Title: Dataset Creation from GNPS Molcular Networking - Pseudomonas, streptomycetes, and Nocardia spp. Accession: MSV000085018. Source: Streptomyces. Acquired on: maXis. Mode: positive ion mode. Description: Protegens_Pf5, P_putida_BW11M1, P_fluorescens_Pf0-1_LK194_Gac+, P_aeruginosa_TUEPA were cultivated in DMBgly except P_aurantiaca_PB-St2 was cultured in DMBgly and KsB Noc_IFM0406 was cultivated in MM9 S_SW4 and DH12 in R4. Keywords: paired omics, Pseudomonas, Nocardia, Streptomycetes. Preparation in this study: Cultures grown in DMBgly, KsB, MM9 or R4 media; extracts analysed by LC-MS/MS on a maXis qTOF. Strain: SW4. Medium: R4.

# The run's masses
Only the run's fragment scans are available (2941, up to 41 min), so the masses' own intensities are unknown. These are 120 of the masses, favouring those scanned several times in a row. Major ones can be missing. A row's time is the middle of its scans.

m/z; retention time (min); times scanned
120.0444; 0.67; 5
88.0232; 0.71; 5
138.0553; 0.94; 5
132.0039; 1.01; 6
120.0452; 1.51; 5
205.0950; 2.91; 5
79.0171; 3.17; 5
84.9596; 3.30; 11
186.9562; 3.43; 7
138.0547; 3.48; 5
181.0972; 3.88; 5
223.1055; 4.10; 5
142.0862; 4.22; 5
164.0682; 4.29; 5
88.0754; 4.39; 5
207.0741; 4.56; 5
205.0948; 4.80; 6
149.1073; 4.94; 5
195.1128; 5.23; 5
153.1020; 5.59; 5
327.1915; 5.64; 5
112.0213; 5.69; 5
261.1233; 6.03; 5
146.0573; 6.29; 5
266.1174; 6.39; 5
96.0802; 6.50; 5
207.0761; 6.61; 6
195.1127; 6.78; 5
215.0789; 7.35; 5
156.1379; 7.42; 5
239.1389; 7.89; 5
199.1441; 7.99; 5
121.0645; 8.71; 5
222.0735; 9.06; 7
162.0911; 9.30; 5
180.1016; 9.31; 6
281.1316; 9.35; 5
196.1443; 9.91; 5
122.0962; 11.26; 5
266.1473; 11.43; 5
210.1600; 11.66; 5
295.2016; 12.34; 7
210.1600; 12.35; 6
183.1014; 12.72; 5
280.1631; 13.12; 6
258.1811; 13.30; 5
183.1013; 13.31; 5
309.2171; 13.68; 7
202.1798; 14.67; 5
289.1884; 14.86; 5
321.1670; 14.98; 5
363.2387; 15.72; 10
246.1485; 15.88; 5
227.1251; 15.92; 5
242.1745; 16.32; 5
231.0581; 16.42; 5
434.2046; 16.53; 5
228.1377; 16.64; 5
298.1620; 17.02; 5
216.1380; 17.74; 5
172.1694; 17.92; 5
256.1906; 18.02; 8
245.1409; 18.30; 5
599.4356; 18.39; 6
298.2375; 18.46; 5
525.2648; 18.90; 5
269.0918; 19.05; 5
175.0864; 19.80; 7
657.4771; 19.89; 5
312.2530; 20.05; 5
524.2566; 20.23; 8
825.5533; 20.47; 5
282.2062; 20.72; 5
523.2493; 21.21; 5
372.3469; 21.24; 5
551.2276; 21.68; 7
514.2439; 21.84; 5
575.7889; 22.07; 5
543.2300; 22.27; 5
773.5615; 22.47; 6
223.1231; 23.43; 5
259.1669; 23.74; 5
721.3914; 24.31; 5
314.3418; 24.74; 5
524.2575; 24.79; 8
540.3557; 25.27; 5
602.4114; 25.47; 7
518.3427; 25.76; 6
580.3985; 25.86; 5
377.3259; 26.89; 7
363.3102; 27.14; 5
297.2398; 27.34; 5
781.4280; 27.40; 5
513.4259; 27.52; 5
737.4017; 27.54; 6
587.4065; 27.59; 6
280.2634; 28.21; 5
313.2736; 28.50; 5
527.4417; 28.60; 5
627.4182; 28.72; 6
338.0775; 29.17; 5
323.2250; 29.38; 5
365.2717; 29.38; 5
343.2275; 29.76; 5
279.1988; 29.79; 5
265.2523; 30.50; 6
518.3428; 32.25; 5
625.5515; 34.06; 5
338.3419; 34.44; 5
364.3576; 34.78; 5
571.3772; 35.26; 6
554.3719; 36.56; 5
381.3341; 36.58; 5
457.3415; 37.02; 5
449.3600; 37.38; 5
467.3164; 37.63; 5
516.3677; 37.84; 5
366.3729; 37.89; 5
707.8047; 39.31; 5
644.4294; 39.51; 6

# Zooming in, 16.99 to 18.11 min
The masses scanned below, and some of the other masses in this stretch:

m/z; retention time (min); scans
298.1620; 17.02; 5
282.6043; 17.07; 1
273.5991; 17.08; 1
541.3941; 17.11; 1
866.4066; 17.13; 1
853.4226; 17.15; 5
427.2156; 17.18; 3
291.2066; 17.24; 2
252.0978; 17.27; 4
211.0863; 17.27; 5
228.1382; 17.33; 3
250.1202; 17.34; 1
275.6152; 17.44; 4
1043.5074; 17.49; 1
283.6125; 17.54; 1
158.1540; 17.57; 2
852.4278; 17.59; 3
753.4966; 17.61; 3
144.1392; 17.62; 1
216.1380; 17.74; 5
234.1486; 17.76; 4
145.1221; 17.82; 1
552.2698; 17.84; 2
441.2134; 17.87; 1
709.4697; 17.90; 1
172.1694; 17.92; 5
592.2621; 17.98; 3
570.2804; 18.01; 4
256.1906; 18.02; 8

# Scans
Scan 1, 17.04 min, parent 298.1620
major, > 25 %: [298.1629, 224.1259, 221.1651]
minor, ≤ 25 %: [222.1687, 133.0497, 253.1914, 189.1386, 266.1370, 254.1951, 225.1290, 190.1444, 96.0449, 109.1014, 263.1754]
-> Losses from the precursor: CH4O to 266.1370. Small ions: 133.0497 C5H9O4+, 109.1014 C8H13+, 96.0449 C5H6NO+.

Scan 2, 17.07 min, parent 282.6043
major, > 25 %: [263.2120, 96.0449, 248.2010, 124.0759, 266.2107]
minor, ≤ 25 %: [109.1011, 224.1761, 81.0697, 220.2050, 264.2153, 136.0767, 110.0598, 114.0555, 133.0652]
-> Small ions: 81.0697 C6H9+.

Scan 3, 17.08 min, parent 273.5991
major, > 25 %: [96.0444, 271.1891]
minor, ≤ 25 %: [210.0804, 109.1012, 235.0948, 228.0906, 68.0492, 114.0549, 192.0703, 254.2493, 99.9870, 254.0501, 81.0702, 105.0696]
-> Small ions: 68.0492 C4H6N+.

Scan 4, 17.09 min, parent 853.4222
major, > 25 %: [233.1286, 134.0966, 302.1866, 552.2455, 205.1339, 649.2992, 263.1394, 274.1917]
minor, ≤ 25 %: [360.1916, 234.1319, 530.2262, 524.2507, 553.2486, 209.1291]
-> Likely formula C45H56N8O9 ([M+H]+, ion C45H57N8O9+). Likely class: Peptidomimetics.
Peaks: m/z 134.0966 C9H12N+ | m/z 205.1339 C12H17N2O+ | m/z 209.1291 C11H17N2O2+ | m/z 233.1286 C13H17N2O2+ | m/z 263.1394 C14H19N2O3+ | m/z 274.1917 C16H24N3O+ | m/z 302.1866 C17H24N3O2+ | m/z 360.1916 C19H26N3O4+ | m/z 524.2507 C27H34N5O6+ | m/z 530.2262 C25H32N5O8+ | m/z 552.2455 C28H34N5O7+ | m/z 649.2992 C33H41N6O8+

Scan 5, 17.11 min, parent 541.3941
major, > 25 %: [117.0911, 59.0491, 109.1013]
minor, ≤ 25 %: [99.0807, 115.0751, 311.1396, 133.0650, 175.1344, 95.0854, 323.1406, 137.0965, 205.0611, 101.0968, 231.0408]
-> [M+H]+ of C27H56O10, probably PPG (9), CC(O)COC(C)COC(C)COC(C)COC(C)COC(C)COC(C)COC(C)COC(C)CO. Likely class: Organooxygen compounds.
Chance of each structure for C27H56O10 [M+H]+: PPG (9), CC(O)COC(C)COC(C)COC(C)COC(C)COC(C)COC(C)COC(C)COC(C)CO, p=86% | none of these, p=14%
Peaks: m/z 59.0491 C3H7O+ | m/z 95.0854 C7H11+ | m/z 99.0807 C6H11O+ | m/z 101.0968 C6H13O+ | m/z 109.1013 C8H13+ | m/z 115.0751 C6H11O2+ | m/z 117.0911 C6H13O2+ | m/z 133.0650 C9H9O+ | m/z 137.0965 C9H13O+

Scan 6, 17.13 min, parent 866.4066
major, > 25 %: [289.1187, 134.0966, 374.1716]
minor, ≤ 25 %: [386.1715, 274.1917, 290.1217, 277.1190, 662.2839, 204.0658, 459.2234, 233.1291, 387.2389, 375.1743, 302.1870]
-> Likely formula C46H55N7O10 ([M+H]+, ion C46H56N7O10+).
Chance of each structure for C46H55N7O10 [M+H]+: CCC1NC(=O)C(NC(=O)c2ccccc2O)C(C)OC(=O)C(c2ccccc2)NC(=O)C2CC(=O)CCN2C(=O)C(Cc2ccc(N(C)C)cc2)N(C)C(=O)C2CCCN2C1=O (in silico), p=19% | CCC1NC(=O)C(NC(=O)c2ncccc2O)C(C)OC(=O)C(c2ccccc2)CC(=O)C2CC(=O)CCN2C(=O)C(Cc2ccc(N(C)C)cc2)N(C)C(=O)C2CCCN2C1=O, p=5% | CCC1NC(=O)C(NC(=O)c2ccc(O)cc2)C(C)OC(=O)C(c2ccccc2)NC(=O)C2CC(=O)CCN2C(=O)C(Cc2ccc(N(C)C)cc2)N(C)C(=O)C2CCCN2C1=O (in silico), p=4% | none of these, p=72%
Peaks: m/z 134.0966 C9H12N+ | m/z 204.0658 C11H10NO3+ | m/z 233.1291 C13H17N2O2+ | m/z 274.1917 C16H24N3O+ | m/z 277.1190 C14H17N2O4+ | m/z 289.1187 C15H17N2O4+ | m/z 302.1870 C17H24N3O2+ | m/z 386.1715 C20H24N3O5+ | m/z 662.2839 C34H40N5O9+

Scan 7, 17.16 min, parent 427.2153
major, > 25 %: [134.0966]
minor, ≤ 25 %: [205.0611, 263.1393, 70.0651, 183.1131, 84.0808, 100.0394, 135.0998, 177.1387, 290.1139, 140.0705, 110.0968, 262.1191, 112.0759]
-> Small ions: 140.0705 C7H10NO2+, 134.0966 C9H12N+, 110.0968 C7H12N+, 100.0394 C4H6NO2+, 84.0808 C5H10N+, 70.0651 C4H8N+.

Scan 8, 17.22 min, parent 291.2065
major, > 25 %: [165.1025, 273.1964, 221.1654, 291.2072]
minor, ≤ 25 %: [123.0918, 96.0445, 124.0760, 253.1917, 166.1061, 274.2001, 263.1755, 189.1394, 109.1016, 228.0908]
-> Likely formula C17H26N2O2 ([M+H]+, ion C17H27N2O2+). Likely class: Benzene and substituted derivatives.
Chance of each structure for C17H26N2O2 [M+H]+: N-(3-acetamido-2-methylphenyl)octanamide, CCCCCCCC(=O)Nc1cccc(NC(C)=O)c1C, p=15% | N-(3-acetamido-4-methylphenyl)octanamide, CCCCCCCC(=O)Nc1ccc(C)c(NC(C)=O)c1, p=7% | none of these, p=78%
Peaks: m/z 96.0445 C5H6NO+ | m/z 109.1016 C8H13+ | m/z 123.0918 C7H11N2+ | m/z 124.0760 C7H10NO+ | m/z 165.1025 C9H13N2O+ | m/z 189.1394 C12H17N2+ | m/z 221.1654 C13H21N2O+ (C4H6O lost) | m/z 253.1917 C14H25N2O2+ (C3H2 lost) | m/z 263.1755 C15H23N2O2+ (C2H4 lost) | m/z 273.1964 C17H25N2O+ (H2O lost) | m/z 291.2072 precursor

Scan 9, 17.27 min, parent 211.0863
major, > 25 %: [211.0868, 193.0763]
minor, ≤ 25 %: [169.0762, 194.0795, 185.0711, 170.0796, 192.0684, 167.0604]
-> Putatively 1-acetyl beta carboline (C13H10N2O, [M+H]+): CC(=O)c1nccc2c1[nH]c1ccccc12. Compound class: Harmala alkaloids.
Peaks: m/z 167.0604 C11H7N2+ (C2H4O lost) | m/z 169.0762 C11H9N2+ (C2H2O lost) | m/z 185.0711 C11H9N2O+ (C2H2 lost) | m/z 193.0763 C13H9N2+ (H2O lost) | m/z 211.0868 precursor

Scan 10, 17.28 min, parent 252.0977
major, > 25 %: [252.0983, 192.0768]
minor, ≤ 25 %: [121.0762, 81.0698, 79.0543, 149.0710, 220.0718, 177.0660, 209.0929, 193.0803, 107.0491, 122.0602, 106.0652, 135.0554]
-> Likely formula C11H13N3O4 ([M+H]+, ion C11H14N3O4+).
Peaks: m/z 79.0543 C6H7+ | m/z 81.0698 C6H9+ | m/z 106.0652 C7H8N+ | m/z 107.0491 C7H7O+ | m/z 121.0762 C7H9N2+ | m/z 122.0602 C7H8NO+ | m/z 135.0554 C7H7N2O+ | m/z 149.0710 C8H9N2O+ | m/z 177.0660 C9H9N2O2+ (C2H5NO2 lost) | m/z 192.0768 C9H10N3O2+ (C2H4O2 lost) | m/z 209.0929 C10H13N2O3+ (HNCO lost) | m/z 220.0718 C10H10N3O3+ (CH4O lost) | m/z 252.0983 precursor

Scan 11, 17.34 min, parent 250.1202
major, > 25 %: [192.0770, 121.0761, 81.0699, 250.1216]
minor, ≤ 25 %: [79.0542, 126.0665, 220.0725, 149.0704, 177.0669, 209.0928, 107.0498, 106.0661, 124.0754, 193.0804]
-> Composition C15H17NNaO+; not identified further. This ion alone may not settle the call.

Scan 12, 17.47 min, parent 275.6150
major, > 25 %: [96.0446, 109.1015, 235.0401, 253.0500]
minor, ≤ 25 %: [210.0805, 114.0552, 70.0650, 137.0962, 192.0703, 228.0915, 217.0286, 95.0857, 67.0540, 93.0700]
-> Small ions: 70.0650 C4H8N+, 67.0540 C5H7+.

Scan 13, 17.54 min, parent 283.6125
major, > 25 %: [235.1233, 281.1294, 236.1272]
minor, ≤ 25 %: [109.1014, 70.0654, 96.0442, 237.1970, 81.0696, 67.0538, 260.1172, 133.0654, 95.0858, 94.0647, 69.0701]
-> Small ions: 81.0696 C6H9+, 70.0654 C4H8N+, 69.0701 C5H9+, 67.0538 C5H7+.

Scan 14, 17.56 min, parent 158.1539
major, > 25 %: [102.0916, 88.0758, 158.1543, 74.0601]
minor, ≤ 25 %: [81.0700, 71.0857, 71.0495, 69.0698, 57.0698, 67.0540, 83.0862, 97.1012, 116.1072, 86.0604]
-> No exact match. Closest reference: Perlargonic acid, CCCCCCCCC(=O)O ([M+H]+ 159.1380), shifted by -0.9840 (+HN -O). Ion C9H20NO+, neutral C9H19NO. Reads as O replaced by NH (such as acid to amide). The link is tentative.
Peaks: m/z 57.0698 C4H9+ | m/z 67.0540 C5H7+ | m/z 69.0698 C5H9+ (C4H11NO lost) | m/z 71.0495 C4H7O+ (C5H13N lost) | m/z 71.0857 C5H11+ (C4H9NO lost) | m/z 74.0601 C3H8NO+ (C6H12 lost) | m/z 81.0700 C6H9+ | m/z 83.0862 C6H11+ (C3H9NO lost) | m/z 86.0604 C4H8NO+ (C5H12 lost) | m/z 88.0758 C4H10NO+ (C5H10 lost) | m/z 97.1012 C7H13+ (C2H7NO lost) | m/z 102.0916 C5H12NO+ (C4H8 lost) | m/z 116.1072 C6H14NO+ (C3H6 lost) | m/z 158.1543 precursor

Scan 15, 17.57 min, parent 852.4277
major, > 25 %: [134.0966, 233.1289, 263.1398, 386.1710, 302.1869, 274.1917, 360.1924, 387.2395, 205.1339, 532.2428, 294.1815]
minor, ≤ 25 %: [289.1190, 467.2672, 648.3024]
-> Likely formula C46H57N7O9 ([M+H]+, ion C46H58N7O9+). Likely class: Peptidomimetics.
Peaks: m/z 134.0966 C9H12N+ | m/z 205.1339 C12H17N2O+ | m/z 233.1289 C13H17N2O2+ | m/z 263.1398 C14H19N2O3+ | m/z 274.1917 C16H24N3O+ | m/z 294.1815 C15H24N3O3+ | m/z 302.1869 C17H24N3O2+ | m/z 386.1710 C20H24N3O5+ | m/z 648.3024 C34H42N5O8+

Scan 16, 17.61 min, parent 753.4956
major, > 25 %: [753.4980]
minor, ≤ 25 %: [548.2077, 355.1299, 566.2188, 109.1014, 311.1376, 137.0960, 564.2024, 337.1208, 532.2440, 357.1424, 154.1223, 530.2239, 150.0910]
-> Small ions: 137.0960 C9H13O+, 109.1014 C8H13+.

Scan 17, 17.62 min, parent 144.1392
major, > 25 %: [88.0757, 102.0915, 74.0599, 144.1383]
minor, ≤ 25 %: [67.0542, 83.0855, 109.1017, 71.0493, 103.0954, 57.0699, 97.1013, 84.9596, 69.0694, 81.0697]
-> Losses from the precursor: C3H6 to 102.0915. Small ions: 102.0915 C5H12NO+, 88.0757 C4H10NO+, 83.0855 C6H11+, 74.0599 C3H8NO+, 71.0493 C4H7O+, 57.0699 C4H9+.

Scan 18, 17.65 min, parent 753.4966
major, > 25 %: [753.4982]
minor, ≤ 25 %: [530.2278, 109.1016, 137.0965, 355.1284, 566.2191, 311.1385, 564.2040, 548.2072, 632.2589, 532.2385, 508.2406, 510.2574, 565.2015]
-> Small ions: 137.0965 C9H13O+, 109.1016 C8H13+.

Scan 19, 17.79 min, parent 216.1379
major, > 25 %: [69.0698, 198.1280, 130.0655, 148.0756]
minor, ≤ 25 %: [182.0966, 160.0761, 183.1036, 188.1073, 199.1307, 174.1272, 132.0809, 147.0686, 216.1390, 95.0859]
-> Composition C14H18NO+; not identified further.
Peaks: m/z 69.0698 C5H9+ | m/z 95.0859 C7H11+ | m/z 130.0655 C9H8N+ (C5H10O lost) | m/z 132.0809 C9H10N+ (C5H8O lost) | m/z 147.0686 C9H9NO+• | m/z 148.0756 C9H10NO+ (C5H8 lost) | m/z 160.0761 C10H10NO+ (C4H8 lost) | m/z 174.1272 C12H16N+ (C2H2O lost) | m/z 182.0966 C13H12N+ | m/z 183.1036 C13H13N+• | m/z 188.1073 C12H14NO+ (C2H4 lost) | m/z 198.1280 C14H16N+ (H2O lost) | m/z 216.1390 precursor

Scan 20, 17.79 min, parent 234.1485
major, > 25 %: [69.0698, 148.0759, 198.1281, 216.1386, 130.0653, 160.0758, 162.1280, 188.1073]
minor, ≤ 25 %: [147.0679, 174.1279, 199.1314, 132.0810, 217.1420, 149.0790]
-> Composition C14H20NO2+; not identified further.
Peaks: m/z 69.0698 C5H9+ | m/z 130.0653 C9H8N+ | m/z 132.0810 C9H10N+ | m/z 147.0679 C9H9NO+• | m/z 148.0759 C9H10NO+ (C5H10O lost) | m/z 160.0758 C10H10NO+ (C4H10O lost) | m/z 162.1280 C11H16N+ (C3H4O2 lost) | m/z 174.1279 C12H16N+ (C2H4O2 lost) | m/z 188.1073 C12H14NO+ (C2H6O lost) | m/z 198.1281 C14H16N+ (2 H2O lost) | m/z 216.1386 C14H18NO+ (H2O lost)

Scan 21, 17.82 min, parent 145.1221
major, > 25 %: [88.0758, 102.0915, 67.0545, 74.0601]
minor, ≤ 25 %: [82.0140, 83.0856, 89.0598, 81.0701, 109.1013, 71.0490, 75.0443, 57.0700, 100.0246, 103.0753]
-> Likely formula C8H16O2 ([M+H]+, ion C8H17O2+). Some main peaks are unassigned, so the spectrum may be mixed.

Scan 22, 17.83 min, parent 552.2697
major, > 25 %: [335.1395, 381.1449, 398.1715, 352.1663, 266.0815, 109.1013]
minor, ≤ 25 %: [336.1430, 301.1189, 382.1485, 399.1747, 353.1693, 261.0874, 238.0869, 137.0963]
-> Likely formula C30H37N3O7 ([M+H]+, ion C30H38N3O7+).
Peaks: m/z 109.1013 C8H13+ | m/z 137.0963 C9H13O+ | m/z 238.0869 C15H12NO2+ | m/z 261.0874 C13H13N2O4+ | m/z 266.0815 C16H12NO3+ | m/z 301.1189 C16H17N2O4+ | m/z 335.1395 C20H19N2O3+ | m/z 352.1663 C20H22N3O3+ | m/z 381.1449 C21H21N2O5+ | m/z 398.1715 C21H24N3O5+

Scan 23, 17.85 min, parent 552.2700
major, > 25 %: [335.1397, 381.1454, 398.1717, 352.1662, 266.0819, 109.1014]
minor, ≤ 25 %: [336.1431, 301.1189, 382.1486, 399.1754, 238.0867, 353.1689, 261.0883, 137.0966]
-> Likely formula C30H37N3O7 ([M+H]+, ion C30H38N3O7+).
Peaks: m/z 109.1014 C8H13+ | m/z 137.0966 C9H13O+ | m/z 238.0867 C15H12NO2+ | m/z 261.0883 C13H13N2O4+ | m/z 266.0819 C16H12NO3+ | m/z 301.1189 C16H17N2O4+ | m/z 335.1397 C20H19N2O3+ | m/z 352.1662 C20H22N3O3+ | m/z 381.1454 C21H21N2O5+ | m/z 398.1717 C21H24N3O5+

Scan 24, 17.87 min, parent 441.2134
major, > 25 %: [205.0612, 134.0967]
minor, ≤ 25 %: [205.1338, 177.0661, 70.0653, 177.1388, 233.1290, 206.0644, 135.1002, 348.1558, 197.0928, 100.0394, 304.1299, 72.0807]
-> Likely formula C23H28N4O5 ([M+H]+, ion C23H29N4O5+).
Peaks: m/z 70.0653 C4H8N+ | m/z 72.0807 C4H10N+ | m/z 100.0394 C4H6NO2+ | m/z 134.0967 C9H12N+ | m/z 177.0661 C9H9N2O2+ | m/z 177.1388 C11H17N2+ | m/z 197.0928 C9H13N2O3+ | m/z 205.0612 C10H9N2O3+ | m/z 205.1338 C12H17N2O+ | m/z 233.1290 C13H17N2O2+ | m/z 304.1299 C15H18N3O4+ | m/z 348.1558 C17H22N3O5+ (C6H7N lost)

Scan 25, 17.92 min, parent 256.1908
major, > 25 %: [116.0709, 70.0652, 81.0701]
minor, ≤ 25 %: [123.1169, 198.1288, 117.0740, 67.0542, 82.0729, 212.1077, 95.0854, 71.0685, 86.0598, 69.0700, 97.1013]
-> Likely formula C14H25NO3 ([M+H]+, ion C14H26NO3+). Likely class: Carboxylic acids and derivatives.
Peaks: m/z 67.0542 C5H7+ | m/z 70.0652 C4H8N+ | m/z 81.0701 C6H9+ | m/z 116.0709 C5H10NO2+ | m/z 123.1169 C9H15+

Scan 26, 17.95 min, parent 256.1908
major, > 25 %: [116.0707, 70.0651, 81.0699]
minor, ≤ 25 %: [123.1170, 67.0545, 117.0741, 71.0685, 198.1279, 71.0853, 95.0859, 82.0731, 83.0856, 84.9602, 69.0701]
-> Likely formula C14H25NO3 ([M+H]+, ion C14H26NO3+). Likely class: Carboxylic acids and derivatives.
Peaks: m/z 67.0545 C5H7+ | m/z 70.0651 C4H8N+ | m/z 81.0699 C6H9+ | m/z 116.0707 C5H10NO2+ | m/z 123.1170 C9H15+

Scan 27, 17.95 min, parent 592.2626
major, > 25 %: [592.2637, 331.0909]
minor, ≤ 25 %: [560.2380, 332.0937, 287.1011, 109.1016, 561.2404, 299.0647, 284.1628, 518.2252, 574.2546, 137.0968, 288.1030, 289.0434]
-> Losses from the precursor: CH4O to 560.2380. Small ions: 109.1016 C8H13+.

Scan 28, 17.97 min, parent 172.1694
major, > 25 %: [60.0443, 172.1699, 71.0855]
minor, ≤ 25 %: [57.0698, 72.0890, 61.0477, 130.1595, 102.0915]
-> Likely formula C10H21NO ([M+H]+, ion C10H22NO+).
Chance of each structure for C10H21NO [M+H]+: N-octylacetamide, CCCCCCCCNC(C)=O, p=10% | none of these, p=90%
Peaks: m/z 57.0698 C4H9+ | m/z 60.0443 C2H6NO+ | m/z 71.0855 C5H11+ | m/z 172.1699 precursor

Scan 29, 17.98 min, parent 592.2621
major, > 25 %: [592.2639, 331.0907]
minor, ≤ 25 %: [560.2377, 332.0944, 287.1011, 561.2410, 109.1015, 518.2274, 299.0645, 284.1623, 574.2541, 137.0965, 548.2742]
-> Losses from the precursor: CH4O to 560.2377. Small ions: 109.1015 C8H13+.

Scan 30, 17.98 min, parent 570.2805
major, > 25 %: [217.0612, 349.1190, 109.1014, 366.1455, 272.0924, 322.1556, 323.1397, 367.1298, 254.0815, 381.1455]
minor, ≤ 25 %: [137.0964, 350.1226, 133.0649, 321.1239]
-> Small ions: 137.0964 C9H13O+, 109.1014 C8H13+. Candidate ion formulas, none certain: C30H40N3O8+, score 0.18.

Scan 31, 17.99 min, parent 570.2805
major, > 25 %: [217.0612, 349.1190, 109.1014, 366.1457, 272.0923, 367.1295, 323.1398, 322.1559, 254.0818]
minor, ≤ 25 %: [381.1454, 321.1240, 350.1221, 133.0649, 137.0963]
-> Small ions: 137.0963 C9H13O+, 109.1014 C8H13+. Candidate ion formulas, none certain: C30H40N3O8+, score 0.35; C26H46NNaO9P+, score 0.31.

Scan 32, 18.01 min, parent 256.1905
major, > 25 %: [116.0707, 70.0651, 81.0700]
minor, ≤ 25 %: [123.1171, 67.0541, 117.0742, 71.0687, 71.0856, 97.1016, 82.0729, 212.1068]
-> Likely formula C14H25NO3 ([M+H]+, ion C14H26NO3+). Likely class: Carboxylic acids and derivatives.
Peaks: m/z 67.0541 C5H7+ | m/z 70.0651 C4H8N+ | m/z 81.0700 C6H9+ | m/z 116.0707 C5H10NO2+ | m/z 123.1171 C9H15+

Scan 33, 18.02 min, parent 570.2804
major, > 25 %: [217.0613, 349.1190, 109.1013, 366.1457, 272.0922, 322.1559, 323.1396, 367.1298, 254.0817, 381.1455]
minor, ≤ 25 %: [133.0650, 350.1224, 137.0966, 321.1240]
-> Small ions: 137.0966 C9H13O+, 109.1013 C8H13+. Candidate ion formulas, none certain: C30H40N3O8+, score 0.42.

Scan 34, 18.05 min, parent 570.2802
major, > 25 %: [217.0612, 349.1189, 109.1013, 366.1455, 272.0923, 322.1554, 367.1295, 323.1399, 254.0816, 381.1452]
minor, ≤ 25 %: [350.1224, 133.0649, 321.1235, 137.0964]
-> Small ions: 137.0964 C9H13O+, 109.1013 C8H13+. Candidate ion formulas, none certain: C26H46NNaO9P+, score 0.47; C30H40N3O8+, score 0.35.

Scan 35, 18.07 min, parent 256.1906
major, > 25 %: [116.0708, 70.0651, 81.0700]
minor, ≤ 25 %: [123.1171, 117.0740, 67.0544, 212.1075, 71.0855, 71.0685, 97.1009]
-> Likely formula C14H25NO3 ([M+H]+, ion C14H26NO3+). Likely class: Carboxylic acids and derivatives.
Peaks: m/z 67.0544 C5H7+ | m/z 70.0651 C4H8N+ | m/z 71.0855 C5H11+ | m/z 81.0700 C6H9+ | m/z 116.0708 C5H10NO2+ | m/z 123.1171 C9H15+

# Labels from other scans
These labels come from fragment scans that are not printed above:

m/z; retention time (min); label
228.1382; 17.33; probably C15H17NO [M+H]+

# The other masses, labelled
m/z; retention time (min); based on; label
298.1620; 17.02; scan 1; unassigned
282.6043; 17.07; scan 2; unassigned
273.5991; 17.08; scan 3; unassigned
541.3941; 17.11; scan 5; likely PPG (9), C27H56O10 [M+H]+, usually a lab contaminant
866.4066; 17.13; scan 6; probably C46H55N7O10 [M+H]+
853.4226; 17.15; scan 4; probably C45H56N8O9 [M+H]+
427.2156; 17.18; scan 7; unassigned
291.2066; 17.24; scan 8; probably C17H26N2O2 [M+H]+
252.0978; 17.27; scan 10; probably C11H13N3O4 [M+H]+
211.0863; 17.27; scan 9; putatively 1-acetyl beta carboline, C13H10N2O [M+H]+
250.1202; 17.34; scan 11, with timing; probably [M+Na]+ of the molecule that gives 228.1382 (C15H17NO)
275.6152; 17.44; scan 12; unassigned
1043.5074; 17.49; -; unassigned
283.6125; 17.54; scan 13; unassigned
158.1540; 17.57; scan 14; probably C9H19NO [M+H]+
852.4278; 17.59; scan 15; probably C46H57N7O9 [M+H]+
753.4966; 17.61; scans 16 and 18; unassigned
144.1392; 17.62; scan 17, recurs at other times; unassigned (perhaps background, or a peak's tail)
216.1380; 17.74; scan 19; C14H18NO+
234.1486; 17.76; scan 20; C14H20NO2+
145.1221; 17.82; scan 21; probably C8H16O2 [M+H]+ (the spectrum may be mixed)
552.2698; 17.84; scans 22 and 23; probably C30H37N3O7 [M+H]+
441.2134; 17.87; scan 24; probably C23H28N4O5 [M+H]+
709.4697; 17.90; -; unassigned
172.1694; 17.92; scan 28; probably C10H21NO [M+H]+
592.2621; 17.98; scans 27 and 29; unassigned
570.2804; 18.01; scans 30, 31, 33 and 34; unassigned
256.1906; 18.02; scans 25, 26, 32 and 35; probably C14H25NO3 [M+H]+

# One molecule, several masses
- At 17.33 min, 2 masses probably come from one molecule, C15H17NO: 228.1382 [M+H]+ and 250.1202 [M+Na]+.